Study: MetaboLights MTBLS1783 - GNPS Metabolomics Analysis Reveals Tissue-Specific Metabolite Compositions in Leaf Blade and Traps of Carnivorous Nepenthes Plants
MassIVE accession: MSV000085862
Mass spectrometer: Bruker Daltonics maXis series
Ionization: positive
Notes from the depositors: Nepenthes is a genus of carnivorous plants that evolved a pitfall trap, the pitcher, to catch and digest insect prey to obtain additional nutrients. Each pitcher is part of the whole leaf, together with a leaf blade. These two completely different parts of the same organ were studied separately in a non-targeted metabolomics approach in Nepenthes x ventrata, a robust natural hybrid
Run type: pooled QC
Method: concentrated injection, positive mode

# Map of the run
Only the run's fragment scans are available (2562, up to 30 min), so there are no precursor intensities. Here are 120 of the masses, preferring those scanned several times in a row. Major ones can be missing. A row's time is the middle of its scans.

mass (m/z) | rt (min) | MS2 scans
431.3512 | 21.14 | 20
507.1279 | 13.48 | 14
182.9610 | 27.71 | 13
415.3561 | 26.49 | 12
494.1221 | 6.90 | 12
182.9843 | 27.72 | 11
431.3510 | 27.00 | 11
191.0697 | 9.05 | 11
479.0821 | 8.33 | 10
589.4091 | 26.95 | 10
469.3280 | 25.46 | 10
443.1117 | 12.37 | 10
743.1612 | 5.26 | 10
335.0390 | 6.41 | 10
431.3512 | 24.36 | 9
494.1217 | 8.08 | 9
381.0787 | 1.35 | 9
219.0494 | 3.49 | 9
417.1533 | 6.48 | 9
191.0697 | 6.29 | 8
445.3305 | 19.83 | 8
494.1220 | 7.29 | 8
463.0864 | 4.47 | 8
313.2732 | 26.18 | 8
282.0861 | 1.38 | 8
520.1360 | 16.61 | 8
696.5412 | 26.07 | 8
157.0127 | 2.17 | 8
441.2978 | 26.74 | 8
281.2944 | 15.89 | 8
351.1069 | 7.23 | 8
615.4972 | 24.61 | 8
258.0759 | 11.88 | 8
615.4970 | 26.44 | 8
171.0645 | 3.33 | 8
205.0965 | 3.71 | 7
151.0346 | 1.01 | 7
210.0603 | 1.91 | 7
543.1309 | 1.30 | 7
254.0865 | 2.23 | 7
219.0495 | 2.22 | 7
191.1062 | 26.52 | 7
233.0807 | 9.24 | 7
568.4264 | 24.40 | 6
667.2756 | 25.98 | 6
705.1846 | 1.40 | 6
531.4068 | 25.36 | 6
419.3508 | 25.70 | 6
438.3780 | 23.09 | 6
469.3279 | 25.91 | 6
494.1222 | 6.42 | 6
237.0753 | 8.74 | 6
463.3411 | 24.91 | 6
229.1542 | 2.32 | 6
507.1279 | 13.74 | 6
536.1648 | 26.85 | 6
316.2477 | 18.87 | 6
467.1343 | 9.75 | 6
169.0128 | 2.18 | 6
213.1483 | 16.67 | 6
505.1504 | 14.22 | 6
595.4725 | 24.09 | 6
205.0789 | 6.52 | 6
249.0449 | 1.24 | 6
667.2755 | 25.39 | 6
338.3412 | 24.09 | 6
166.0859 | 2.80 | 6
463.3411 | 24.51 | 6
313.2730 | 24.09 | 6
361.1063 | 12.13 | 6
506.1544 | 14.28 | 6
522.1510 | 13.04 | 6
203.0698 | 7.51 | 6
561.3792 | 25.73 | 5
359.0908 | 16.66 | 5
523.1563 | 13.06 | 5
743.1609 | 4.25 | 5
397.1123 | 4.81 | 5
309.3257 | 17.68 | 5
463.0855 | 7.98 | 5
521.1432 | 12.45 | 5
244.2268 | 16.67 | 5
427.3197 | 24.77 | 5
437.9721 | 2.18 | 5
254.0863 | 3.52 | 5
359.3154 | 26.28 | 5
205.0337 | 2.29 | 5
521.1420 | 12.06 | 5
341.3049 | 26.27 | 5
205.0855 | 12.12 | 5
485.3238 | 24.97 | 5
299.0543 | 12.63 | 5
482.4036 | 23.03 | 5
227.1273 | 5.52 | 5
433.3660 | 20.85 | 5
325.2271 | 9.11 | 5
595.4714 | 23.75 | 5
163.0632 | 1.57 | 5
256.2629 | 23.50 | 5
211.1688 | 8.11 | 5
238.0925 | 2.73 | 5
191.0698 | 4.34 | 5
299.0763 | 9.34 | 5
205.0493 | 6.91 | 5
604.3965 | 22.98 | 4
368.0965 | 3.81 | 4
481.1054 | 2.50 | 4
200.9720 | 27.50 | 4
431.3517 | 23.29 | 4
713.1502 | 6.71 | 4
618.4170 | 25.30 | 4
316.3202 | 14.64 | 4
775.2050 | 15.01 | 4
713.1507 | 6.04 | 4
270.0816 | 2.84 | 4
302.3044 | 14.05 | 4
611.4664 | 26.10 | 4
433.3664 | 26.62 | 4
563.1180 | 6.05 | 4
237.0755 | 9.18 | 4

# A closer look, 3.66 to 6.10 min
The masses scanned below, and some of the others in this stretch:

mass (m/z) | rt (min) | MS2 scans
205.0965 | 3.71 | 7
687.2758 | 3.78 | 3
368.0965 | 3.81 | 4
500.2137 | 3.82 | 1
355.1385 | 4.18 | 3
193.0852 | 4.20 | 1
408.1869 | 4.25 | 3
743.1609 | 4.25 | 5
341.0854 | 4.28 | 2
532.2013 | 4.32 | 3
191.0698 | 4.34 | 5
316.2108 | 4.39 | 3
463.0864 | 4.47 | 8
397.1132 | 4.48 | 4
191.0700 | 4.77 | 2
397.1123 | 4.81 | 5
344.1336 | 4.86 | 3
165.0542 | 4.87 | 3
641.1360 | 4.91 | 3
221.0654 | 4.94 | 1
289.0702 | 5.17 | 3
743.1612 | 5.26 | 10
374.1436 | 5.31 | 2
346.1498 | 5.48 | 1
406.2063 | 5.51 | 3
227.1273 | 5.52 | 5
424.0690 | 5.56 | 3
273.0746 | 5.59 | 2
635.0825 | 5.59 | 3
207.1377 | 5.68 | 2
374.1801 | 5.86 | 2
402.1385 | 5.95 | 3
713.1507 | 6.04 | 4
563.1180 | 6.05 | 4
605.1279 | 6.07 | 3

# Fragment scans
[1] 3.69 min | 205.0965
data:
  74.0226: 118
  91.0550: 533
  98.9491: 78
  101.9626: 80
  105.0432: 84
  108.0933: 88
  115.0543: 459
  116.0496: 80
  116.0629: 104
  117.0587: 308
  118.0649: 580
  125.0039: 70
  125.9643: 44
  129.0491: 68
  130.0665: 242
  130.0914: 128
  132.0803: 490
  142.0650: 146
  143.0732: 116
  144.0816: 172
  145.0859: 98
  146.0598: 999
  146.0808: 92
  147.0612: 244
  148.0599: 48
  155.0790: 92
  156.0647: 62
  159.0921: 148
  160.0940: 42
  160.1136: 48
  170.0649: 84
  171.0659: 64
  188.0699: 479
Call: [M+H]+ of C11H12N2O2, probably Tryptophan, NC(Cc1c[nH]c2ccccc12)C(=O)O.
Chance of each structure for C11H12N2O2 [M+H]+: Tryptophan, NC(Cc1c[nH]c2ccccc12)C(=O)O: 0.82 | none of these: 0.18
Peak assignments: 74.0226: C2H4NO2+ | 91.0550: C7H7+ | 115.0543: C9H7+ (C2H6N2O2 lost) | 116.0496: C8H6N+ (*c1c[nH]c2ccccc12) | 118.0649: C8H8N+ (*c1c[nH]c2ccccc12) | 132.0803: C9H10N+ (*Cc1c[nH]c2ccccc12) | 142.0650: C10H8N+ (CH5NO2 lost) | 143.0732: C10H9N+• | 146.0598: C9H8NO+ (C2H5NO lost) | 159.0921: C10H11N2+ tryptophan immonium | 188.0699: C11H10NO2+ (NH3 lost)

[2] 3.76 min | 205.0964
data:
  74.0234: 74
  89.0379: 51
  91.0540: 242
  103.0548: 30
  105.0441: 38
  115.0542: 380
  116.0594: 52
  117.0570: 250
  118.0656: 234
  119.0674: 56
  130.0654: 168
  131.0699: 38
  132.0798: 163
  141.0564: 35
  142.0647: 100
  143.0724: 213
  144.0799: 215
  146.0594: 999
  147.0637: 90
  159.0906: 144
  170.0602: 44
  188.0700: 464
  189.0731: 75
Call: Neutral formula C11H12N2O2 ([M+H]+); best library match Tryptophan, SMILES NC(Cc1c[nH]c2ccccc12)C(=O)O. (Organoheterocyclic compounds > Indoles and derivatives).
Peak assignments: 91.0540: C7H7+ | 115.0542: C9H7+ (C2H6N2O2 lost) | 117.0570: C8H7N+• | 118.0656: C8H8N+ (*c1c[nH]c2ccccc12) | 130.0654: C9H8N+ indolylmethyl (quinolinium) | 132.0798: C9H10N+ (*Cc1c[nH]c2ccccc12) | 142.0647: C10H8N+ (CH5NO2 lost) | 143.0724: C10H9N+• | 144.0799: C10H10N+ (CH3NO2 lost) | 146.0594: C9H8NO+ (C2H5NO lost) | 159.0906: C10H11N2+ tryptophan immonium | 170.0602: C11H8NO+ (H2O + NH3 lost) | 188.0700: C11H10NO2+ (NH3 lost)

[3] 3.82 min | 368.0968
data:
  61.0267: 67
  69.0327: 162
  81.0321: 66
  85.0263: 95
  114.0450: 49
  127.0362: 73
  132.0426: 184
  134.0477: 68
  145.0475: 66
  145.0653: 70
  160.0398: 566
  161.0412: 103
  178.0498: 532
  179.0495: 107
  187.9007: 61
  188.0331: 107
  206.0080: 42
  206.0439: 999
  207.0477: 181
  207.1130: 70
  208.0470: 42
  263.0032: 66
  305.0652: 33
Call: Likely formula C16H17NO9 ([M+H]+, ion C16H18NO9+).
Chance of each structure for C16H17NO9 [M+H]+: Xanthurenate-8-O-glucoside, O=C(O)c1cc(O)c2cccc(OC3OC(CO)C(O)C(O)C3O)c2n1: 0.16 | none of these: 0.84
Peak assignments: 69.0327: C4H5O+ | 145.0653: C10H9O+ | 160.0398: C9H6NO2+ | 178.0498: C9H8NO3+ | 179.0495: C13H7O+ | 188.0331: C10H6NO3+ | 206.0439: C10H8NO4+

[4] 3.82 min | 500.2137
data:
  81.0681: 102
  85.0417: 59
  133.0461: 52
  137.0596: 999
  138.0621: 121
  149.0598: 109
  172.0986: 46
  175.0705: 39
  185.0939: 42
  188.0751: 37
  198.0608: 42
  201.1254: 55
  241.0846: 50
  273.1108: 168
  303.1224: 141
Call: Likely formula C23H30O11 ([M+NH4]+, ion C23H34NO11+).
Peak assignments: 137.0596: C8H9O2+ | 149.0598: C9H9O2+ | 198.0608: C5H12NO7+ | 241.0846: C15H13O3+ | 273.1108: C16H17O4+ | 303.1224: C17H19O5+

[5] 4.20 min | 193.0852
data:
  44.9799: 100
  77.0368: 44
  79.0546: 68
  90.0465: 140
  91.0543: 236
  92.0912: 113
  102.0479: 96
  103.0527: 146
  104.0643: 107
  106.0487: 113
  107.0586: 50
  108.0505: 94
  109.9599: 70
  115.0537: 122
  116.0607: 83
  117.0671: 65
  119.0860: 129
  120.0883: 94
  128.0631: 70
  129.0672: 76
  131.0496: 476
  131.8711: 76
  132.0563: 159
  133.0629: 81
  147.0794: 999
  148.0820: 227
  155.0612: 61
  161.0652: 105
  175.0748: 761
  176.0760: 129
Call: Likely formula C11H12O3 ([M+H]+, ion C11H13O3+).
Peak assignments: 79.0546: C6H7+ | 90.0465: C7H6+• | 91.0543: C7H7+ | 115.0537: C9H7+ (C2H6O3 lost) | 119.0860: C9H11+ (C2H2O3 lost) | 131.0496: C9H7O+ (C2H6O2 lost) | 132.0563: C9H8O+• | 147.0794: C10H11O+ (CH2O2 lost) | 175.0748: C11H11O2+ (H2O lost)

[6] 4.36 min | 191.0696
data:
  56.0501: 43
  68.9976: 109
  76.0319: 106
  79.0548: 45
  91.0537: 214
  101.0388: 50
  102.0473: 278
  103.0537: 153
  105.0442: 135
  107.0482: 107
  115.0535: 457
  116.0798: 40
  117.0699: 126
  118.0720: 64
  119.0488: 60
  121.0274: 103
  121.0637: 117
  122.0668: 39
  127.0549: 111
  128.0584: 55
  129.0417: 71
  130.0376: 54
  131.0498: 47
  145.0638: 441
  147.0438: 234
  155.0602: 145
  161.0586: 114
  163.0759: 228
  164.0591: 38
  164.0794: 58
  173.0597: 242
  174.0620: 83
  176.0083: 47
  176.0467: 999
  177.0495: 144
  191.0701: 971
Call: Ion formula C11H11O3+; adduct and structure open.
Peak assignments: 68.9976: C3HO2+ | 79.0548: C6H7+ | 91.0537: C7H7+ | 101.0388: C8H5+ (C3H6O3 lost) | 103.0537: C8H7+ (C3H4O3 lost) | 107.0482: C7H7O+ (C4H4O2 lost) | 115.0535: C9H7+ (C2H4O3 lost) | 117.0699: C9H9+ (C2H2O3 lost) | 119.0488: C8H7O+ (C3H4O2 lost) | 121.0274: C7H5O2+ (C4H6O lost) | 121.0637: C8H9O+ (C3H2O2 lost) | 127.0549: C10H7+ (CH2O2 + H2O lost) | 131.0498: C9H7O+ (C2H4O2 lost) | 145.0638: C10H9O+ (CH2O2 lost) | 147.0438: C9H7O2+ (C2H4O lost) | 161.0586: C10H9O2+ (CH2O lost) | 163.0759: C10H11O2+ (CO lost) | 173.0597: C11H9O2+ (H2O lost) | 176.0467: C10H8O3+• | 191.0701: precursor

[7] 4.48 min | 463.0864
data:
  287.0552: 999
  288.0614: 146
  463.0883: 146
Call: Ion formula C21H19O12+; adduct and structure open. Class: Flavonoids.
Chance of each structure: O=C(O)C1OC(Oc2cc3c(O)cc(O)cc3[o+]c2-c2ccc(O)c(O)c2)C(O)C(O)C1O as [M]+: 0.10 | O=C(O)C1OC(Oc2cc(O)c3cc(O)c(-c4ccc(O)c(O)c4)[o+]c3c2)C(O)C(O)C1O as [M]+: 0.05 | Luteolin 7-glucuronide, O=C(O)C1OC(Oc2cc(O)c3c(=O)cc(-c4ccc(O)c(O)c4)oc3c2)C(O)C(O)C1O as [M+H]+: 0.04 | none of these: 0.81
Peak assignments: 287.0552: C15H11O6+ | 463.0883: precursor

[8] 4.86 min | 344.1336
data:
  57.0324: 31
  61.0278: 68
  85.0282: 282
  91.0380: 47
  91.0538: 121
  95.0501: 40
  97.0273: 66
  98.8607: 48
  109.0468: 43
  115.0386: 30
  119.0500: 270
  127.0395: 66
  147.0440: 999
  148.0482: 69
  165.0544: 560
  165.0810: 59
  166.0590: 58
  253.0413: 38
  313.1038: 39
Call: Likely formula C15H18O8 ([M+NH4]+, ion C15H22NO8+). Class: Organooxygen compounds.
Peak assignments: 61.0278: C2H5O2+ | 85.0282: C4H5O2+ | 91.0380: C3H7O3+ | 91.0538: C7H7+ | 97.0273: C5H5O2+ | 127.0395: C6H7O3+ | 147.0440: C9H7O2+ | 165.0544: C9H9O3+

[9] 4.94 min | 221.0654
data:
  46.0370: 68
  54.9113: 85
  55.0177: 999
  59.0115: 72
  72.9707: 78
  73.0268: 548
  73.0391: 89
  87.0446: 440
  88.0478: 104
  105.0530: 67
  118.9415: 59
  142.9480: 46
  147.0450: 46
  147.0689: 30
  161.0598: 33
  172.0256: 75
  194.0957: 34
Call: Ion formula C8H13O7+; adduct and structure open. Another ion of the same compound would help confirm this.
Peak assignments: 55.0177: C3H3O+ | 87.0446: C4H7O2+

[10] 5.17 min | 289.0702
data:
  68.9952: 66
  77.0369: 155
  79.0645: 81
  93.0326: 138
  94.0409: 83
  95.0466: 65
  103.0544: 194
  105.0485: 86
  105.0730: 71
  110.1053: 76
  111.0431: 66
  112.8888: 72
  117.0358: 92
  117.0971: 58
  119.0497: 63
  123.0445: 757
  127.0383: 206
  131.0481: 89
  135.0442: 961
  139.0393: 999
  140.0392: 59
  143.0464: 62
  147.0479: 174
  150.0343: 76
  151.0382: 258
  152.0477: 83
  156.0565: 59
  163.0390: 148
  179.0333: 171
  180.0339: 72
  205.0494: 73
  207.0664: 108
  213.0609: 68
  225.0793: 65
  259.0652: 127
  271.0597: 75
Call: Ion formula C15H13O6+; adduct and structure open.
Peak assignments: 93.0326: C6H5O+ | 103.0544: C8H7+ | 111.0431: C6H7O2+ | 119.0497: C8H7O+ | 123.0445: C7H7O2+ | 127.0383: C6H7O3+ | 131.0481: C9H7O+ | 135.0442: C8H7O2+ | 139.0393: C7H7O3+ | 151.0382: C8H7O3+ | 163.0390: C9H7O3+ | 179.0333: C9H7O4+ | 205.0494: C11H9O4+ (C4H4O2 lost) | 271.0597: C15H11O5+ (H2O lost)

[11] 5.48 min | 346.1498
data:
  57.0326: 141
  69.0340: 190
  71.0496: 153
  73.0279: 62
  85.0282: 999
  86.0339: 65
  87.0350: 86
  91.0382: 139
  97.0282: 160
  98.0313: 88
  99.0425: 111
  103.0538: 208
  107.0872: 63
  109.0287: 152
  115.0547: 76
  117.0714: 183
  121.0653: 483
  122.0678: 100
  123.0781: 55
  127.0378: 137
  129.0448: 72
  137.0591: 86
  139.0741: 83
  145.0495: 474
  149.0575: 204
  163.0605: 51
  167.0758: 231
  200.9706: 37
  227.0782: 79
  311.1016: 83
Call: Likely formula C15H20O8 ([M+NH4]+, ion C15H24NO8+).
Chance of each structure for C15H20O8 [M+NH4]+: 3-phenyllactyl-glucose, O=C(OC1OC(CO)C(O)C(O)C1O)C(O)Cc1ccccc1: 0.14 | O=C(O)C(Cc1ccccc1)OC1OC(CO)C(O)C(O)C1O (in silico): 0.06 | O=C(O)C(COC1OC(CO)C(O)C(O)C1O)c1ccccc1: 0.03 | none of these: 0.77
Peak assignments: 57.0326: C3H5O+ | 69.0340: C4H5O+ | 71.0496: C4H7O+ | 73.0279: C3H5O2+ | 85.0282: C4H5O2+ | 91.0382: C3H7O3+ | 97.0282: C5H5O2+ | 103.0538: C8H7+ | 109.0287: C6H5O2+ | 115.0547: C9H7+ | 121.0653: C8H9O+ | 127.0378: C6H7O3+ | 137.0591: C8H9O2+ | 145.0495: C6H9O4+ | 163.0605: C6H11O5+

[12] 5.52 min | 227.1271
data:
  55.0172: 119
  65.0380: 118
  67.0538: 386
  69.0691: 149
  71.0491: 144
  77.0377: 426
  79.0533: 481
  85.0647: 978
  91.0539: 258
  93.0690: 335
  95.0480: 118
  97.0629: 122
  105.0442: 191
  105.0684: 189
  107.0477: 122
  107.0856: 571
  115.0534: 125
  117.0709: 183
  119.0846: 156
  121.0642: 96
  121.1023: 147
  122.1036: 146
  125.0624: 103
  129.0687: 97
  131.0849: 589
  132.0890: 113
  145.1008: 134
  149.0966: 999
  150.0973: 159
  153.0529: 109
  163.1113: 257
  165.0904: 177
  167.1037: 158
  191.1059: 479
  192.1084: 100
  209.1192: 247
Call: Ion formula C12H19O4+; adduct and structure open. Class: Fatty Acyls. May be an in-source fragment.
Peak assignments: 55.0172: C3H3O+ | 65.0380: C5H5+ | 67.0538: C5H7+ | 69.0691: C5H9+ | 71.0491: C4H7O+ | 77.0377: C6H5+ | 79.0533: C6H7+ | 85.0647: C5H9O+ | 91.0539: C7H7+ | 93.0690: C7H9+ | 95.0480: C6H7O+ | 107.0856: C8H11+ | 115.0534: C9H7+ | 119.0846: C9H11+ | 121.0642: C8H9O+ | 129.0687: C10H9+ | 131.0849: C10H11+ | 145.1008: C11H13+ | 149.0966: C10H13O+ (C2H6O3 lost) | 163.1113: C11H15O+ (CH2O2 + H2O lost) | 165.0904: C10H13O2+ (C2H6O2 lost) | 191.1059: C12H15O2+ (2 H2O lost)

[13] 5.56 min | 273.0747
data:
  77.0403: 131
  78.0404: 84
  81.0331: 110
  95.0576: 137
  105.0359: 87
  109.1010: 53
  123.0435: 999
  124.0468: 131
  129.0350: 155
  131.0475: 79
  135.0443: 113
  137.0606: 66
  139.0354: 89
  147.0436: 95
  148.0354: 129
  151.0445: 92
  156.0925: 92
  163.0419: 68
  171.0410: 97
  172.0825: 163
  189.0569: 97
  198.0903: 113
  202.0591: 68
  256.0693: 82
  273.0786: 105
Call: Ion formula C15H13O5+; adduct and structure open.
Chance of each structure for C15H14O6 [M+H-H2O]+: epicatechin, Oc1cc(O)c2c(c1)OC(c1ccc(O)c(O)c1)C(O)C2: 0.13 | none of these: 0.87
Peak assignments: 81.0331: C5H5O+ | 123.0435: C7H7O2+ | 135.0443: C8H7O2+ | 147.0436: C9H7O2+

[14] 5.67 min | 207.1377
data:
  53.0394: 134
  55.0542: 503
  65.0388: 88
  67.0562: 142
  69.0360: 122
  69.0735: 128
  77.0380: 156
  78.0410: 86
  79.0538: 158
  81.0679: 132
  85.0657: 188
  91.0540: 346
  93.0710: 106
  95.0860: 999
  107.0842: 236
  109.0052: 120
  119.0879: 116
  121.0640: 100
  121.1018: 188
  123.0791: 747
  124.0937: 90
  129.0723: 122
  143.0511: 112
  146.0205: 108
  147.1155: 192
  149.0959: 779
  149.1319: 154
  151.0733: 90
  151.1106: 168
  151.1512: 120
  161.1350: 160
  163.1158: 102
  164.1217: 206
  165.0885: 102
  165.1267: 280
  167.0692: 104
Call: Ion formula C13H19O2+; adduct and structure open.
Peak assignments: 53.0394: C4H5+ | 55.0542: C4H7+ | 65.0388: C5H5+ | 77.0380: C6H5+ | 79.0538: C6H7+ | 91.0540: C7H7+ | 95.0860: C7H11+ | 121.0640: C8H9O+ (C5H10O lost) | 121.1018: C9H13+ (C4H6O2 lost) | 149.0959: C10H13O+ (C3H6O lost) | 149.1319: C11H17+ (C2H2O2 lost) | 151.1106: C10H15O+ (C3H4O lost) | 165.1267: C11H17O+ (C2H2O lost)

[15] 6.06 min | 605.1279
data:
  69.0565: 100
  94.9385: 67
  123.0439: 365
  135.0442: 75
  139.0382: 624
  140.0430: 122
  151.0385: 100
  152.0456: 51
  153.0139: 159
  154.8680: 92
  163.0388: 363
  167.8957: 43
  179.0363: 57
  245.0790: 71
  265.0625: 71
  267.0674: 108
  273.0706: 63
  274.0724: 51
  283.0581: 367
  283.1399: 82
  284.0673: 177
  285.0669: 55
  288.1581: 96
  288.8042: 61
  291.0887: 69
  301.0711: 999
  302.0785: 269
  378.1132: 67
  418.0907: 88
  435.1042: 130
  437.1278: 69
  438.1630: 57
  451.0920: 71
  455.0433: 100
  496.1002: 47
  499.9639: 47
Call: Likely formula C31H24O13 ([M+H]+, ion C31H25O13+). Class: Flavonoids.
Peak assignments: 123.0439: C7H7O2+ | 135.0442: C8H7O2+ | 139.0382: C7H7O3+ | 151.0385: C8H7O3+ | 163.0388: C9H7O3+ | 284.0673: C16H12O5+• | 301.0711: C16H13O6+ | 302.0785: C16H14O6+•

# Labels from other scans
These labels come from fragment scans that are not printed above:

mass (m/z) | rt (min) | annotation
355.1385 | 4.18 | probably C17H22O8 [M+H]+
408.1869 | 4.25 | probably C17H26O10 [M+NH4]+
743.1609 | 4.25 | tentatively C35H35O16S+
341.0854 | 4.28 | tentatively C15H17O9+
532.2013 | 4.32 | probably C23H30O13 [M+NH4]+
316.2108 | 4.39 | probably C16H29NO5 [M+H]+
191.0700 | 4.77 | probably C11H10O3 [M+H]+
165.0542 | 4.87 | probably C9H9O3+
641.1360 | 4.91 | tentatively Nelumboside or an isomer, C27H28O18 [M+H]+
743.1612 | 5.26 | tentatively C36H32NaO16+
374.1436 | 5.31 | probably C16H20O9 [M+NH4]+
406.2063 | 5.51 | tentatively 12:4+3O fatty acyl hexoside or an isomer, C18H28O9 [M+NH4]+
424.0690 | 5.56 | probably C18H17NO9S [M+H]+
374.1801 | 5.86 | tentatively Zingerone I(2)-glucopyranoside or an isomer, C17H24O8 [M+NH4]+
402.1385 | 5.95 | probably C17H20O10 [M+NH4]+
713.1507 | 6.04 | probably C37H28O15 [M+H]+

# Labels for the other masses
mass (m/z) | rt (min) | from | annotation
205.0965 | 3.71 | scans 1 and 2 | likely Tryptophan, C11H12N2O2 [M+H]+
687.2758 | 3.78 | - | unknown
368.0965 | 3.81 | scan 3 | probably C16H17NO9 [M+H]+
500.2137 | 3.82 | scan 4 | probably C23H30O11 [M+NH4]+
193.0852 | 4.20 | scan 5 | probably C11H12O3 [M+H]+
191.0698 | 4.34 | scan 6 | C11H11O3+
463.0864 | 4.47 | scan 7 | C21H19O12+
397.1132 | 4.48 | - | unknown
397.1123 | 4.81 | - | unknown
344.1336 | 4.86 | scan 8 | probably C15H18O8 [M+NH4]+
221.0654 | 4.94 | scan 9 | probably C8H13O7+
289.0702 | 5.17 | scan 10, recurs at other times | C15H13O6+ (perhaps background, or a peak's tail)
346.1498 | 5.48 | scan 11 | probably C15H20O8 [M+NH4]+
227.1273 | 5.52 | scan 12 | C12H19O4+
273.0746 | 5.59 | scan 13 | C15H13O5+
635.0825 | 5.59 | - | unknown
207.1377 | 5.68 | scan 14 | C13H19O2+
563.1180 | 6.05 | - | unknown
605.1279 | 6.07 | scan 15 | probably C31H24O13 [M+H]+